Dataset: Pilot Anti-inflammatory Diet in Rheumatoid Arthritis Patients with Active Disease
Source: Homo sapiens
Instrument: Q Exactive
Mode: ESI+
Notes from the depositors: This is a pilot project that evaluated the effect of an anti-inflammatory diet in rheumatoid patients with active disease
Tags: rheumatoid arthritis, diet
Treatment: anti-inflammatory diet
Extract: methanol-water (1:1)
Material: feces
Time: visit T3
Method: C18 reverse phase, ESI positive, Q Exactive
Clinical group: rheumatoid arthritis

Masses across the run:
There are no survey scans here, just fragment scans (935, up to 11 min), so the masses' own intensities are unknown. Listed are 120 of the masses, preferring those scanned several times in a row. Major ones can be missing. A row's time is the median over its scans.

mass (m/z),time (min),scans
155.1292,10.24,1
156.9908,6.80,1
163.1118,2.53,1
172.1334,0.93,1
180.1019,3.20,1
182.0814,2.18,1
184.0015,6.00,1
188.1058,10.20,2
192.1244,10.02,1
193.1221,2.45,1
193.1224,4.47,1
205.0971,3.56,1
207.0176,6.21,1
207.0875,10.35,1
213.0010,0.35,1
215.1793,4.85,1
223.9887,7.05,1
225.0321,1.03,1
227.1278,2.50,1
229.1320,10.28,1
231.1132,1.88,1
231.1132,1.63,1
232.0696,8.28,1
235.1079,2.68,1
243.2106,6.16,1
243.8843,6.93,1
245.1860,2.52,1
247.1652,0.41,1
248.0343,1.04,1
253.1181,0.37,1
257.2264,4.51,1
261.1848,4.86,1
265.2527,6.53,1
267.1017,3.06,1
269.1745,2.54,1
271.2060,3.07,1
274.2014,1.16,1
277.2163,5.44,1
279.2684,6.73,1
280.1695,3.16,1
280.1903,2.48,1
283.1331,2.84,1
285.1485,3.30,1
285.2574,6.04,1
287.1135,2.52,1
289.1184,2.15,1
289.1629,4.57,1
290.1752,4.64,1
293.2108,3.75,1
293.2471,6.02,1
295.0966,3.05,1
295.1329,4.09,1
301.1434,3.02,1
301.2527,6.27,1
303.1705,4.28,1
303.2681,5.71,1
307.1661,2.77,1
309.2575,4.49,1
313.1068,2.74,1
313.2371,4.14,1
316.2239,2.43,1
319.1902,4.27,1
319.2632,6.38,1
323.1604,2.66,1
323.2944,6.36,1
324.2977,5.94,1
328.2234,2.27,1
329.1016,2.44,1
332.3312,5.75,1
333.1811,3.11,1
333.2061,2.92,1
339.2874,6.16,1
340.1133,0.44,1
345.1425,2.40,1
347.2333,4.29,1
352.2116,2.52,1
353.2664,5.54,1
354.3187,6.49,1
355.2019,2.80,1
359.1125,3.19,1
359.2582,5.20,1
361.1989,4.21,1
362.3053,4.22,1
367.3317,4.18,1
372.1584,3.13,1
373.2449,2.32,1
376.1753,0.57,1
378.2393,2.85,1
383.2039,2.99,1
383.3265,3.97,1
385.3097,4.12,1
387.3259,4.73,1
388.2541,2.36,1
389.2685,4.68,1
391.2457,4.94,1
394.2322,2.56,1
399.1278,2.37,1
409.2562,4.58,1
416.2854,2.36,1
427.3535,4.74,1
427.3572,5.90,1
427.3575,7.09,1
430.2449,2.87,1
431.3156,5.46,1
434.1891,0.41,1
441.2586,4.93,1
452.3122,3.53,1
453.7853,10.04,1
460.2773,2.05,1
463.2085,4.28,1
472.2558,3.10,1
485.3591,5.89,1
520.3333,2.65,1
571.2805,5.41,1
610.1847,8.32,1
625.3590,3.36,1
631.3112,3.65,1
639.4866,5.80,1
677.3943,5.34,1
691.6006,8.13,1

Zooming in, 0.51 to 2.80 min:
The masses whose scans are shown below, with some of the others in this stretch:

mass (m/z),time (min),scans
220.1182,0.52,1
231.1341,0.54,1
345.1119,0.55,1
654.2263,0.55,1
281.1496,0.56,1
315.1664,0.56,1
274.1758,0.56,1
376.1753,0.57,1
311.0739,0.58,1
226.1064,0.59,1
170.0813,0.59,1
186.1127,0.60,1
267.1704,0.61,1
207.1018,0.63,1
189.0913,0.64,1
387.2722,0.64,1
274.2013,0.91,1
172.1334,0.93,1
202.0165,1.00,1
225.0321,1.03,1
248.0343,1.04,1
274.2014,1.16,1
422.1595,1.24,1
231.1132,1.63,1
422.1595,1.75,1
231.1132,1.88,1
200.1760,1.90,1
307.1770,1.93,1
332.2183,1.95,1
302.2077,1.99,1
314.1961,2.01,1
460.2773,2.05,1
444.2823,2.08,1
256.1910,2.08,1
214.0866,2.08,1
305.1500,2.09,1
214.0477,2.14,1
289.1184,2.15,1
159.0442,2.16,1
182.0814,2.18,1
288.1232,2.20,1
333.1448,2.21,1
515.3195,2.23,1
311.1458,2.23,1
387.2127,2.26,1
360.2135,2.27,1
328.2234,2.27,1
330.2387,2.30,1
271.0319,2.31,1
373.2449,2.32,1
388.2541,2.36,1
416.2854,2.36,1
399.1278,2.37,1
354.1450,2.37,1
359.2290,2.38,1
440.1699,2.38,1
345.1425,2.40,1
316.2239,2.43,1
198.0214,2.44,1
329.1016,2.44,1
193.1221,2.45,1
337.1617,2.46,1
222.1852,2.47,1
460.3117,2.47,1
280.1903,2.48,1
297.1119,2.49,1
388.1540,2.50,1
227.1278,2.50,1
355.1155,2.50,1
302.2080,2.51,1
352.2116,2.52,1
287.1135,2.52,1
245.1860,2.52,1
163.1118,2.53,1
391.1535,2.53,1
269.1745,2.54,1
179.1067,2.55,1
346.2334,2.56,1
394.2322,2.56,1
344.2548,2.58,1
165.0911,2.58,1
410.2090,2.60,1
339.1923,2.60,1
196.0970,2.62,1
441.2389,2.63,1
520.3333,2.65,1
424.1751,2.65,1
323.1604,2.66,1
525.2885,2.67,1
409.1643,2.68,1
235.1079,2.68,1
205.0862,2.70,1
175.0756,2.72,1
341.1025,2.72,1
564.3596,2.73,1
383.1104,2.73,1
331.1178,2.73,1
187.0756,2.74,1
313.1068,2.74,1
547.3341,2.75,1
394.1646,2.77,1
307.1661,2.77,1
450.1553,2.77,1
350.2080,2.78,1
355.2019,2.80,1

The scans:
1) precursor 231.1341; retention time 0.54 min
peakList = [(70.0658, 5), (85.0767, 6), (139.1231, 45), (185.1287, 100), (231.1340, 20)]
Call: Mass differences fit CH2O2 to 185.1287. [M+H]+ of C10H18N2O4; best candidate, uncertain: CC(C)C(NN1CCCC1C(=O)O)C(=O)O. Likely class: Carboxylic acids and derivatives.
Chance of each structure for C10H18N2O4 [M+H]+: CC(C)C(NN1CCCC1C(=O)O)C(=O)O (70%); 2-(1-carboxybutyldiazenyl)pentanoic acid, CCCC(N=NC(CCC)C(=O)O)C(=O)O (6%); not listed (24%)

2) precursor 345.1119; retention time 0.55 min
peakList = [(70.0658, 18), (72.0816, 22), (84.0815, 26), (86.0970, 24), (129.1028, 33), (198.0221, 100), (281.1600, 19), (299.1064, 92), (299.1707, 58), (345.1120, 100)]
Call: Mass differences fit CH2O2 to 299.1064. Small ions: 129.1028 C6H13N2O+, 86.0970 C5H12N+, 84.0815 C5H10N+, 72.0816 C4H10N+, 70.0658 C4H8N+. Commonly read as 86.0970 (leucine or isoleucine immonium), 84.0815 (lysine or pipecolate immonium), 70.0658 (proline immonium), though other structures fit. Formula: undetermined. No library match.

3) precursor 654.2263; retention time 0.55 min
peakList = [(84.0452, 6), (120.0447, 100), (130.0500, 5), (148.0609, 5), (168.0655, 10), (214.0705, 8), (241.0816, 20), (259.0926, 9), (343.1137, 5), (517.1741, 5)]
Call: Ion C27H36N5O14+, likely [M+H]+ of C27H35N5O14; structure open. Likely class: Carboxylic acids and derivatives.
Chance of each structure for C27H35N5O14 [M+H]+: Nc1ccc(C(=O)NC(CCC(=O)NC(CCC(=O)NC(CCC(=O)NC(CCC(=O)O)C(=O)O)C(=O)O)C(=O)O)C(=O)O)cc1 (in silico) (22%); not listed (78%)

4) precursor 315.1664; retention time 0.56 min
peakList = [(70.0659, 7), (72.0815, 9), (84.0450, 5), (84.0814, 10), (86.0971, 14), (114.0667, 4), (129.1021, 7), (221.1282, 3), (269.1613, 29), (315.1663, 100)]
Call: Mass differences fit CH2O2 to 269.1613. Best ion formula, uncertain: C13H23N4O5+. Another ion of the same compound would help confirm this.

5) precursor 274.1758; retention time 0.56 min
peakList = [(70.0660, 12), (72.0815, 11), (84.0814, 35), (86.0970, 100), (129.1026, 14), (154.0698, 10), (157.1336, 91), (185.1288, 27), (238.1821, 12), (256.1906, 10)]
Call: Ion C12H24N3O4+, likely [M+H]+ of C12H23N3O4; structure open. Likely class: Polypeptides.
Chance of each structure for C12H23N3O4 [M+H]+: Ile-Ala-Ala, CCC(C)C(N)C(=O)NC(C)C(=O)NC(C)C(=O)O (15%); Leu-Ala-Ala, CC(C)CC(N)C(=O)NC(C)C(=O)NC(C)C(=O)O (11%); not listed (74%)

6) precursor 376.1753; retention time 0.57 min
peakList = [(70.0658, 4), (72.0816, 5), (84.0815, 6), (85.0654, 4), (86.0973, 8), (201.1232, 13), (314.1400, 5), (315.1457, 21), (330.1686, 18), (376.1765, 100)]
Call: Best ion formula, uncertain: C20H26NO6+.

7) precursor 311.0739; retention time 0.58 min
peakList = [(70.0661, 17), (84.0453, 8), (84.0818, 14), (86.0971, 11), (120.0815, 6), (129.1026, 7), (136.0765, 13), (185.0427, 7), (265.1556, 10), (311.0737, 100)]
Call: Small ions: 129.1026 C6H13N2O+, 120.0815 C8H10N+, 86.0971 C5H12N+. Commonly read as 120.0815 (phenylalanine immonium), 86.0971 (leucine or isoleucine immonium), though other structures fit. Formula: undetermined. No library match.

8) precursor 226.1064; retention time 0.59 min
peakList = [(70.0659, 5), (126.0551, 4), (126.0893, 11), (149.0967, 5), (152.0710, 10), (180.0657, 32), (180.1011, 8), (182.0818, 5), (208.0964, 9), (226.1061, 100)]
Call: Mass differences fit H2O to 208.0964, CH2O2 to 180.1011, C2H6O to 180.0657. Small ions: 152.0710 C8H10NO2+, 149.0967 C10H13O+, 126.0551 C6H8NO2+, 70.0659 C4H8N+. Formula: undetermined. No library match.

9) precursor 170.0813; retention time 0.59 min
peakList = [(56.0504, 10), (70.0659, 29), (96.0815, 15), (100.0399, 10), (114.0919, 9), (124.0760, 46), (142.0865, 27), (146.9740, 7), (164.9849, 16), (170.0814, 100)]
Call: Composition C8H12NO3+; not identified further.
Chance of each structure for C8H11NO3 [M+H]+: CC1OC(=O)C2CCCN2C1=O (13%); not listed (87%)

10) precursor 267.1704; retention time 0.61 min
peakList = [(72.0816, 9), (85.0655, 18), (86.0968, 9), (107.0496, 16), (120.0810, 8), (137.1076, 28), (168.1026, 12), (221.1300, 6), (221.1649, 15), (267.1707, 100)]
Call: Composition C14H23N2O3+; not identified further.

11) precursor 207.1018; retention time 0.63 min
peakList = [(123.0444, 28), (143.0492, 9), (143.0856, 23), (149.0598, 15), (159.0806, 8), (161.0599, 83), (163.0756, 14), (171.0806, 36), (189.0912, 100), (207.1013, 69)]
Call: Best ion formula, uncertain: C12H15O3+.

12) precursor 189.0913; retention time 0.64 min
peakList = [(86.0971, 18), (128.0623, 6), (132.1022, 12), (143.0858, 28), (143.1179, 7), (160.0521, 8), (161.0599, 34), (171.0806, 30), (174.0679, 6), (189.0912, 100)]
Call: Mass differences fit H2O to 171.0806, C2H4 to 161.0599, CH2O2 to 143.0858. Small ions: 143.1179 C7H15N2O+, 143.0858 C11H11+, 86.0971 C5H12N+. Commonly read as 86.0971 (leucine or isoleucine immonium), though other structures fit. Formula: undetermined. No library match.

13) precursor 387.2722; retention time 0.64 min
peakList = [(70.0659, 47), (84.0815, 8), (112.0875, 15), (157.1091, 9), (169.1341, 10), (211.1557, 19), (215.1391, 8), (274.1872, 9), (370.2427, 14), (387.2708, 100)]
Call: Ion C17H35N6O4+, likely [M+H]+ of C17H34N6O4; structure open. Likely class: Polypeptides.
Chance of each structure for C17H34N6O4 [M+H]+: Arg-Val-Ile, CCC(C)C(NC(=O)C(NC(=O)C(N)CCCN=C(N)N)C(C)C)C(=O)O (18%); Arg-Val-Leu, CC(C)CC(NC(=O)C(NC(=O)C(N)CCCN=C(N)N)C(C)C)C(=O)O (5%); not listed (77%)

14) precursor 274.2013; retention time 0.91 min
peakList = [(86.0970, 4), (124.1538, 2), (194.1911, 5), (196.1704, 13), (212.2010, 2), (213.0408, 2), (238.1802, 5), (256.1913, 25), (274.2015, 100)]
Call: Ion C14H28NO4+, likely [M+H]+ of C14H27NO4; structure open.

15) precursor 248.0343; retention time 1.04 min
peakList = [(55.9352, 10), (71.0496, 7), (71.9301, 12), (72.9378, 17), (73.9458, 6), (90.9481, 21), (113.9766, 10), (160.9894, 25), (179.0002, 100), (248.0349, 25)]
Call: Probably not a sample metabolite as such: iron adduct ion, FeC8H16O5+.

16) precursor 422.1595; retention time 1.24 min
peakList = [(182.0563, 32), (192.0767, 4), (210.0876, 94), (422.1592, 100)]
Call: Ion C19H25ClN5O4+, likely [M+H]+ of C19H24ClN5O4; structure open. Likely class: Diazinanes.
Chance of each structure for C19H24ClN5O4 [M+H]+: O=c1n(CCCN2CCN(c3ccc(O)c(Cl)c3)CC2)nc2n1C=CC(O)C2O (50%); not listed (50%)

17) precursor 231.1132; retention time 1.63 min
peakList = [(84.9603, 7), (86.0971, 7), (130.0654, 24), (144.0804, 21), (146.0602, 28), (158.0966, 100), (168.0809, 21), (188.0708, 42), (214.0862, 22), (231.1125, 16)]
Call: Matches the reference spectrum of Tetrahydroharman-3-carboxylic acid. Formula C13H14N2O2, ion [M+H]+, structure CC1NC(C(=O)O)Cc2c1[nH]c1ccccc21. Compound class: Alkaloids and derivatives > Harmala alkaloids.

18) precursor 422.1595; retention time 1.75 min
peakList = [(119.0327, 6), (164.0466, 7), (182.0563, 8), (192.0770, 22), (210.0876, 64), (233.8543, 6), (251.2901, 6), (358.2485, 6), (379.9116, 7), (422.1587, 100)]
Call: [M+H]+ of C19H24ClN5O4; best candidate, uncertain: O=c1n(CCCN2CCN(c3ccc(O)c(Cl)c3)CC2)nc2n1C=CC(O)C2O. Likely class: Diazinanes.
Chance of each structure for C19H24ClN5O4 [M+H]+: O=c1n(CCCN2CCN(c3ccc(O)c(Cl)c3)CC2)nc2n1C=CC(O)C2O (60%); not listed (40%)

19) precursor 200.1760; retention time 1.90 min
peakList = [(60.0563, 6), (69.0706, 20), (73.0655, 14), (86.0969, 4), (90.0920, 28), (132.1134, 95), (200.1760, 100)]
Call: Ion C10H22N3O+, likely [M+H]+ of C10H21N3O; structure open. Likely class: Organonitrogen compounds.
Chance of each structure for C10H21N3O [M+H]+: CC(C)=CCNC(=N)NCCCCO (in silico) (13%); CC(C)=CCN(CCCCO)C(=N)N (in silico) (3%); not listed (84%)

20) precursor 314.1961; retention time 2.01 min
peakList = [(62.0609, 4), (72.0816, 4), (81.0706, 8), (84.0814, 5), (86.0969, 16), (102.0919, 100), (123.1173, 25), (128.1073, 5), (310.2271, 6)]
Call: Ion C16H28NO5+, likely [M+H]+ of C16H27NO5; structure open.

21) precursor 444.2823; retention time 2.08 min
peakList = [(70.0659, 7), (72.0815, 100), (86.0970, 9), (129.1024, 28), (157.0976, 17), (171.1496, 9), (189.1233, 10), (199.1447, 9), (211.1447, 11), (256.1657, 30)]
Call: Ion C20H38N5O6+, likely [M+H]+ of C20H37N5O6; structure open. Likely class: Carboxylic acids and derivatives.
Chance of each structure for C20H37N5O6 [M+H]+: CC(NC(=O)C(NC(=O)C(NC(=O)C(NC(=O)CN)C(C)C)C(C)C)C(C)C)C(=O)O (in silico) (12%); CC(NC(=O)C(NC(=O)C(NC(=O)CN)C(C)C)C(C)C)C(=O)NC(C(=O)O)C(C)C (in silico) (3%); not listed (85%)

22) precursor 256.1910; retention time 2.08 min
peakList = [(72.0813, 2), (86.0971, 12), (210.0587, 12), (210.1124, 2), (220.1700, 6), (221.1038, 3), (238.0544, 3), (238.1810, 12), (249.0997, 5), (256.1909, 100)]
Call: Mass differences fit H2O to 238.1810, 2 H2O to 220.1700. Best ion formula, uncertain: C14H26NO3+.
Chance of each structure for C14H25NO3 [M+H]+: O=C(O)CCCCCCCC(=O)N1CCCCC1 (in silico) (8%); C=C(C)C1CCC(C)(O)C([N+]2([O-])CCOCC2)C1 (4%); O=C(O)CCCCCCCCCN1CCCC1=O (in silico) (3%); not listed (85%)

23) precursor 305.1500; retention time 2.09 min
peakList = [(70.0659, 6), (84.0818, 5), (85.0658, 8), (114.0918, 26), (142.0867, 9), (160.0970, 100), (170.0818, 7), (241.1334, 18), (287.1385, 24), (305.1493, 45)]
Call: Ion C16H21N2O4+, likely [M+H]+ of C16H20N2O4; structure open.

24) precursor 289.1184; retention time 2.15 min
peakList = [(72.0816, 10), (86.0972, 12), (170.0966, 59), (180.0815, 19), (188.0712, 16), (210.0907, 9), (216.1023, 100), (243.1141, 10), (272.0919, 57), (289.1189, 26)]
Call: Ion C15H17N2O4+, likely [M+H]+ of C15H16N2O4; structure open.
Chance of each structure for C15H16N2O4 [M+H]+: O=C(O)CCC1NC(C(=O)O)Cc2c1[nH]c1ccccc21 (27%); not listed (73%)

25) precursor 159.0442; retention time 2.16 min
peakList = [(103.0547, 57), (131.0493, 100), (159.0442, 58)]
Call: Composition C10H7O2+; not identified further.

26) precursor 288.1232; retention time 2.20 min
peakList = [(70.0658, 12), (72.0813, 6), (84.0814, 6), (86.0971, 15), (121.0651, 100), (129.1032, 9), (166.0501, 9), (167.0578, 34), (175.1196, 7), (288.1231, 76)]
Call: Composition C16H18NO4+; not identified further.

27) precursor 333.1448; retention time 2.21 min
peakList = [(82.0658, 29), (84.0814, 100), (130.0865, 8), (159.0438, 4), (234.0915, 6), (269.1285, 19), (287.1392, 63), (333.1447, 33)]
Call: Formula only (level 4): C17H20N2O5, [M+H]+.

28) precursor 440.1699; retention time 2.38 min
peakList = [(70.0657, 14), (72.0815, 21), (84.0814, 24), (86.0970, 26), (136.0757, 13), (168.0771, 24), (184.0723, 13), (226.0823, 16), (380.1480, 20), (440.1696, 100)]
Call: Small ions: 168.0771 C7H10N3O2+, 86.0970 C5H12N+, 84.0814 C5H10N+, 72.0815 C4H10N+, 70.0657 C4H8N+. Commonly read as 84.0814 (lysine or pipecolate immonium), 70.0657 (proline immonium), though other structures fit. Tentative formulas, best first: C16H30N3O9S+, score 0.25. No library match.

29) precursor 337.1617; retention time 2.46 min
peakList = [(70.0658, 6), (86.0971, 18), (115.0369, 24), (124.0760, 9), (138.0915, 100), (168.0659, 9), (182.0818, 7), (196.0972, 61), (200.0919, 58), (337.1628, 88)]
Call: Small ions: 138.0915 C8H12NO+, 124.0760 C7H10NO+, 86.0971 C5H12N+, 70.0658 C4H8N+. Commonly read as 86.0971 (leucine or isoleucine immonium), though other structures fit. Formula: undetermined. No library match.

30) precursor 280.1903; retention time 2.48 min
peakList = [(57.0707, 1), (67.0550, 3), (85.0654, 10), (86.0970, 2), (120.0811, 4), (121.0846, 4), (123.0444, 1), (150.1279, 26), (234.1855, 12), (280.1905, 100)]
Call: Composition C16H26NO3+; not identified further.

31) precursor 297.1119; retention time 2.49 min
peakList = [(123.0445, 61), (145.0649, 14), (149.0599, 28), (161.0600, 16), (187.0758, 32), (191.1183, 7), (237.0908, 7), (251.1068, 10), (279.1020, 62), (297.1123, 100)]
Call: Composition C18H17O4+; not identified further.

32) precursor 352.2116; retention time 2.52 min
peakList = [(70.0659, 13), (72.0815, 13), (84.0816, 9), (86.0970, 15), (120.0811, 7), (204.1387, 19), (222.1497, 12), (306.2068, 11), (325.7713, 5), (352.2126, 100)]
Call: Composition C19H30NO5+; not identified further.

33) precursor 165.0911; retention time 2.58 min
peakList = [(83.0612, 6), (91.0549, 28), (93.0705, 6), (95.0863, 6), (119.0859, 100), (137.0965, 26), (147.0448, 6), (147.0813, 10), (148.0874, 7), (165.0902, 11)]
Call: Mass differences fit H2O to 147.0813, CO to 137.0965, CH2O2 to 119.0859. Ion C10H13O2+, likely [M+H]+ of C10H12O2; structure open.

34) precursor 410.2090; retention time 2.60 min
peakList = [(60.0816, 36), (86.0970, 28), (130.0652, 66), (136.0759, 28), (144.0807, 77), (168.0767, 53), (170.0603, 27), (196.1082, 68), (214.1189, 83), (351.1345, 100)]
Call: Small ions: 168.0767 C7H10N3O2+, 144.0807 C10H10N+, 136.0759 C8H10NO+, 130.0652 C9H8N+, 86.0970 C5H12N+. Commonly read as 136.0759 (tyrosine immonium), 130.0652 (indole methylene), 86.0970 (leucine or isoleucine immonium), though other structures fit. Formula: undetermined. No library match.

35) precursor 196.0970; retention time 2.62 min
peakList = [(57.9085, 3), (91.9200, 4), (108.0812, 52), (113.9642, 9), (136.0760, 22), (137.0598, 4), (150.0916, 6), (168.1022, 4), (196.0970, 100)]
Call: Composition C10H14NO3+; not identified further.

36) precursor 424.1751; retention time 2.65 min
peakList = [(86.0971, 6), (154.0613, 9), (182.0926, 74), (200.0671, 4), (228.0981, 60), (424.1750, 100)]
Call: Small ions: 154.0613 C6H8N3O2+, 86.0971 C5H12N+. Tentative formulas, best first: C16H30N3O8S+, score 0.21. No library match.

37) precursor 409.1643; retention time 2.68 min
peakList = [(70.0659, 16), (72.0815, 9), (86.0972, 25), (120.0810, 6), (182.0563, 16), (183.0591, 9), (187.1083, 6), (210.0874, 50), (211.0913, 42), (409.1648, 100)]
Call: Small ions: 120.0810 C8H10N+, 86.0972 C5H12N+, 72.0815 C4H10N+, 70.0659 C4H8N+. Commonly read as 86.0972 (leucine or isoleucine immonium), 70.0659 (proline immonium), though other structures fit. Formula: undetermined. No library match.

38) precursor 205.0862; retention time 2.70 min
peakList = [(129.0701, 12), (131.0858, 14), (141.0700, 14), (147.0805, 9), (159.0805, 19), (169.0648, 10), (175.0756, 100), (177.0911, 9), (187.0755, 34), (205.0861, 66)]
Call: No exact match. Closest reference: 1-[3-hydroxy-2-(2-hydroxypropan-2-yl)-2,3-dihydro-1-benzofuran-5-yl]ethanone, CC(=O)c1ccc2c(c1)C(O)C(C(C)(C)O)O2 ([M+H-H2O]+ 219.1016), shifted by -14.0157 (-CH2). That gives C12H13O3+. The scaffold is a hypothesis.

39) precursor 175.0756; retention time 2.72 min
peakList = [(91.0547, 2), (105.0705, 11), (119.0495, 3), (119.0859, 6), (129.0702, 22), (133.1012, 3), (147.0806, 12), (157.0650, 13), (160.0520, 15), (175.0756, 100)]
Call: Composition C11H11O2+; not identified further.

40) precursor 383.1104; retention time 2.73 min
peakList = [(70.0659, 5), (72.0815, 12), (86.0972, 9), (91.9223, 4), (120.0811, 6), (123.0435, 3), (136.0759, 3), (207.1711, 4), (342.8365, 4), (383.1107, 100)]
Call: Small ions: 136.0759 C8H10NO+, 120.0811 C8H10N+, 86.0972 C5H12N+, 72.0815 C4H10N+, 70.0659 C4H8N+. Commonly read as 136.0759 (tyrosine immonium), 120.0811 (phenylalanine immonium), 86.0972 (leucine or isoleucine immonium), though other structures fit. Formula: undetermined. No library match.

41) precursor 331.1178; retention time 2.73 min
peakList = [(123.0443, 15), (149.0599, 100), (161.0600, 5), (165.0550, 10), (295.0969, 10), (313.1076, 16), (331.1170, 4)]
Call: Ion C18H19O6+, likely [M+H]+ of C18H18O6; structure open. Likely class: Furanoid lignans.
Chance of each structure for C18H18O6 [M+H]+: 3,4-bis[(3,4-dihydroxyphenyl)methyl]oxolan-2-one, O=C1OCC(Cc2ccc(O)c(O)c2)C1Cc1ccc(O)c(O)c1 (13%); O=C1OCC(Cc2cc(O)cc(O)c2)C1Cc1cc(O)cc(O)c1 (in silico) (6%); not listed (81%)

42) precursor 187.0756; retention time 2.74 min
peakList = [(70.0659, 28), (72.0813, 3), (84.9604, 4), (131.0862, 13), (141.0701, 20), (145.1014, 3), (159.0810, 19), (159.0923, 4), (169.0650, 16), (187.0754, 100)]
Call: Mass differences fit H2O to 169.0650, CO to 159.0810, CH2O2 to 141.0701. Small ions: 141.0701 C11H9+, 131.0862 C10H11+, 72.0813 C4H10N+, 70.0659 C4H8N+. Commonly read as 70.0659 (proline immonium), though other structures fit. Formula: undetermined. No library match.

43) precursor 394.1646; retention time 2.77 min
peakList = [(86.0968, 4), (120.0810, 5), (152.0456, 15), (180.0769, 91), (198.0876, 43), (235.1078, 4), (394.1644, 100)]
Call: Small ions: 152.0456 C6H6N3O2+, 120.0810 C8H10N+. Tentative formulas, best first: C15H28N3O7S+, score 0.66. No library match.

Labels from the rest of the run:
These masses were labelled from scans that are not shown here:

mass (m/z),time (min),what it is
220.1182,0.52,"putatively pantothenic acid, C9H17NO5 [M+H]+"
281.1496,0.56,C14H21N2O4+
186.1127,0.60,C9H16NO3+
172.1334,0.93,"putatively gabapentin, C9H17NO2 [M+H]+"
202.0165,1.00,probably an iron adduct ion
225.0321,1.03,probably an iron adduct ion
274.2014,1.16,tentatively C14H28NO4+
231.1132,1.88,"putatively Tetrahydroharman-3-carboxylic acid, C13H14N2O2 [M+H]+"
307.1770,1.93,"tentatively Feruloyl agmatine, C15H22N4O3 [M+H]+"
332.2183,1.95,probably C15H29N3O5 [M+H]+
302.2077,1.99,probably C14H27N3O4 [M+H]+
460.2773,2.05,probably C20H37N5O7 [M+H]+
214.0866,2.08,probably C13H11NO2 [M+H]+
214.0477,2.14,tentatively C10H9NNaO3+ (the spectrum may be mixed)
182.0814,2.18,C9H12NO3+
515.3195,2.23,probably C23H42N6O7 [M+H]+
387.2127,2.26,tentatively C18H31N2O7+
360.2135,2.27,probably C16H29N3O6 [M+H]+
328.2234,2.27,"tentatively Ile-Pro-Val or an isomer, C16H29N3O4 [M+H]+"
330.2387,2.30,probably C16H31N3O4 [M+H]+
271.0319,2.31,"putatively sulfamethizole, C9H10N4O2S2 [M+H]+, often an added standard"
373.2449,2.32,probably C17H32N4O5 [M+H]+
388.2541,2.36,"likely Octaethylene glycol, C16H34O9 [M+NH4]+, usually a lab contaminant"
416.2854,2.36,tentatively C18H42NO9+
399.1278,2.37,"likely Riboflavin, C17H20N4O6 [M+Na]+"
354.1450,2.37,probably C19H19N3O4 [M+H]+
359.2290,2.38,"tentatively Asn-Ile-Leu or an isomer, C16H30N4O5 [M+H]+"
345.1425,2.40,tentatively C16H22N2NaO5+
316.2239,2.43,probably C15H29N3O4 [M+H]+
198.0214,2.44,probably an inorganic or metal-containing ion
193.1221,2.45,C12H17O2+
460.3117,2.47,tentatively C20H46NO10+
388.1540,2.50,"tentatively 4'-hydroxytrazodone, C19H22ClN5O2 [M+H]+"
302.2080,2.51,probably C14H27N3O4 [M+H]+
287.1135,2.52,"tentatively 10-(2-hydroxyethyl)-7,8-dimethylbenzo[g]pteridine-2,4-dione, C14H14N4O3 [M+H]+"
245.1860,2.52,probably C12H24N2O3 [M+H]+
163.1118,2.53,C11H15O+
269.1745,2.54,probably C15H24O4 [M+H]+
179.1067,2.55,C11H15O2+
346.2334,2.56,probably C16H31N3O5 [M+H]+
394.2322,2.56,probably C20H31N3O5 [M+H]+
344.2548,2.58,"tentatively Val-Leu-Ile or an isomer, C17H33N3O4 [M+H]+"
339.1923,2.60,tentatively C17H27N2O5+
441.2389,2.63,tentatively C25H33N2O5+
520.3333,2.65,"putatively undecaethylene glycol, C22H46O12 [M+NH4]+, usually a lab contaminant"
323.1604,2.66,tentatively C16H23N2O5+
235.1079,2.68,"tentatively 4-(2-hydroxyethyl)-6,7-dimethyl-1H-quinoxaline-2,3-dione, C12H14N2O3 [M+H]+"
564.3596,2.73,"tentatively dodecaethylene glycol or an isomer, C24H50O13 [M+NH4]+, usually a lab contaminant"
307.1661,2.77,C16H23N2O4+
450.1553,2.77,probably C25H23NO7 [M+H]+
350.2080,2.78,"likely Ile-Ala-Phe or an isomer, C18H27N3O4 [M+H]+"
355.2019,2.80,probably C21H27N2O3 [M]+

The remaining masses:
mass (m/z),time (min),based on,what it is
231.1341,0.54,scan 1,"tentatively CC(C)C(NN1CCCC1C(=O)O)C(=O)O, C10H18N2O4 [M+H]+"
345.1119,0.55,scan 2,unassigned
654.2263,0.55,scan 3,probably C27H35N5O14 [M+H]+
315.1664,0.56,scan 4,tentatively C13H23N4O5+
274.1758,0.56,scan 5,probably C12H23N3O4 [M+H]+
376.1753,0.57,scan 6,tentatively C20H26NO6+
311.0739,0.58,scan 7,unassigned
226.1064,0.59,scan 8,unassigned
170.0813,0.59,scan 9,C8H12NO3+
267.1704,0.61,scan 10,C14H23N2O3+
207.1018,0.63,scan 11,tentatively C12H15O3+
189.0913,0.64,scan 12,unassigned
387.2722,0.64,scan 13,probably C17H34N6O4 [M+H]+
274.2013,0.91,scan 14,probably C14H27NO4 [M+H]+
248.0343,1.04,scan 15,probably an iron adduct ion
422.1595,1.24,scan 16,probably C19H24ClN5O4 [M+H]+
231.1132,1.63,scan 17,"putatively Tetrahydroharman-3-carboxylic acid, C13H14N2O2 [M+H]+"
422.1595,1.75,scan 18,"tentatively O=c1n(CCCN2CCN(c3ccc(O)c(Cl)c3)CC2)nc2n1C=CC(O)C2O, C19H24ClN5O4 [M+H]+"
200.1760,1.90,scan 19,probably C10H21N3O [M+H]+
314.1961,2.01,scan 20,probably C16H27NO5 [M+H]+
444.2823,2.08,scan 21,probably C20H37N5O6 [M+H]+
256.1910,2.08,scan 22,tentatively C14H26NO3+
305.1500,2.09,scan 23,probably C16H20N2O4 [M+H]+
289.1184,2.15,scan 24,probably C15H16N2O4 [M+H]+
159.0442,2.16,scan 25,C10H7O2+
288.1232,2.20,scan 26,C16H18NO4+
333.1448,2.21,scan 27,probably C17H20N2O5 [M+H]+
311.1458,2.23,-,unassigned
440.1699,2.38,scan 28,unassigned
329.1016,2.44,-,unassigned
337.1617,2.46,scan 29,unassigned
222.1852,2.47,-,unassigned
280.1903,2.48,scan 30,C16H26NO3+
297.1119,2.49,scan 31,C18H17O4+
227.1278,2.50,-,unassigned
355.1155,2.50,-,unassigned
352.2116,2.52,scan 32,C19H30NO5+
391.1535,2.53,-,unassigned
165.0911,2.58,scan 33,probably C10H12O2 [M+H]+
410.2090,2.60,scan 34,unassigned
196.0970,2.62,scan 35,C10H14NO3+
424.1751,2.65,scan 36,unassigned
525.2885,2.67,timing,"probably [M+Na]+ of the molecule that gives 520.3333 (putatively undecaethylene glycol), usually a lab contaminant"
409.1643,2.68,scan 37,unassigned
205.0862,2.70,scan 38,C12H13O3+
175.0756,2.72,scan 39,C11H11O2+
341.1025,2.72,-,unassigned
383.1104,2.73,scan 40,unassigned
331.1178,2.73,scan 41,probably C18H18O6 [M+H]+
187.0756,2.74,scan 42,unassigned
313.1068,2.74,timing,probably [M+H-H2O]+ of the molecule that gives 331.1178 (C18H18O6)
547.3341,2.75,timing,"probably [M+H]+ of the molecule that gives 564.3596 (tentatively dodecaethylene glycol or an isomer), usually a lab contaminant"
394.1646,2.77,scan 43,unassigned

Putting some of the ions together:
- At 2.65 min, 2 masses probably come from one molecule, putatively undecaethylene glycol (C22H46O12), usually a lab contaminant: 520.3333 [M+NH4]+ and 525.2885 [M+Na]+.
- At 2.73 min, 2 masses probably come from one molecule, tentatively dodecaethylene glycol or an isomer (C24H50O13), usually a lab contaminant: 564.3596 [M+NH4]+ and 547.3341 [M+H]+.
- At 2.73 min, 2 masses probably come from one molecule, C18H18O6: 331.1178 [M+H]+ and 313.1068 [M+H-H2O]+.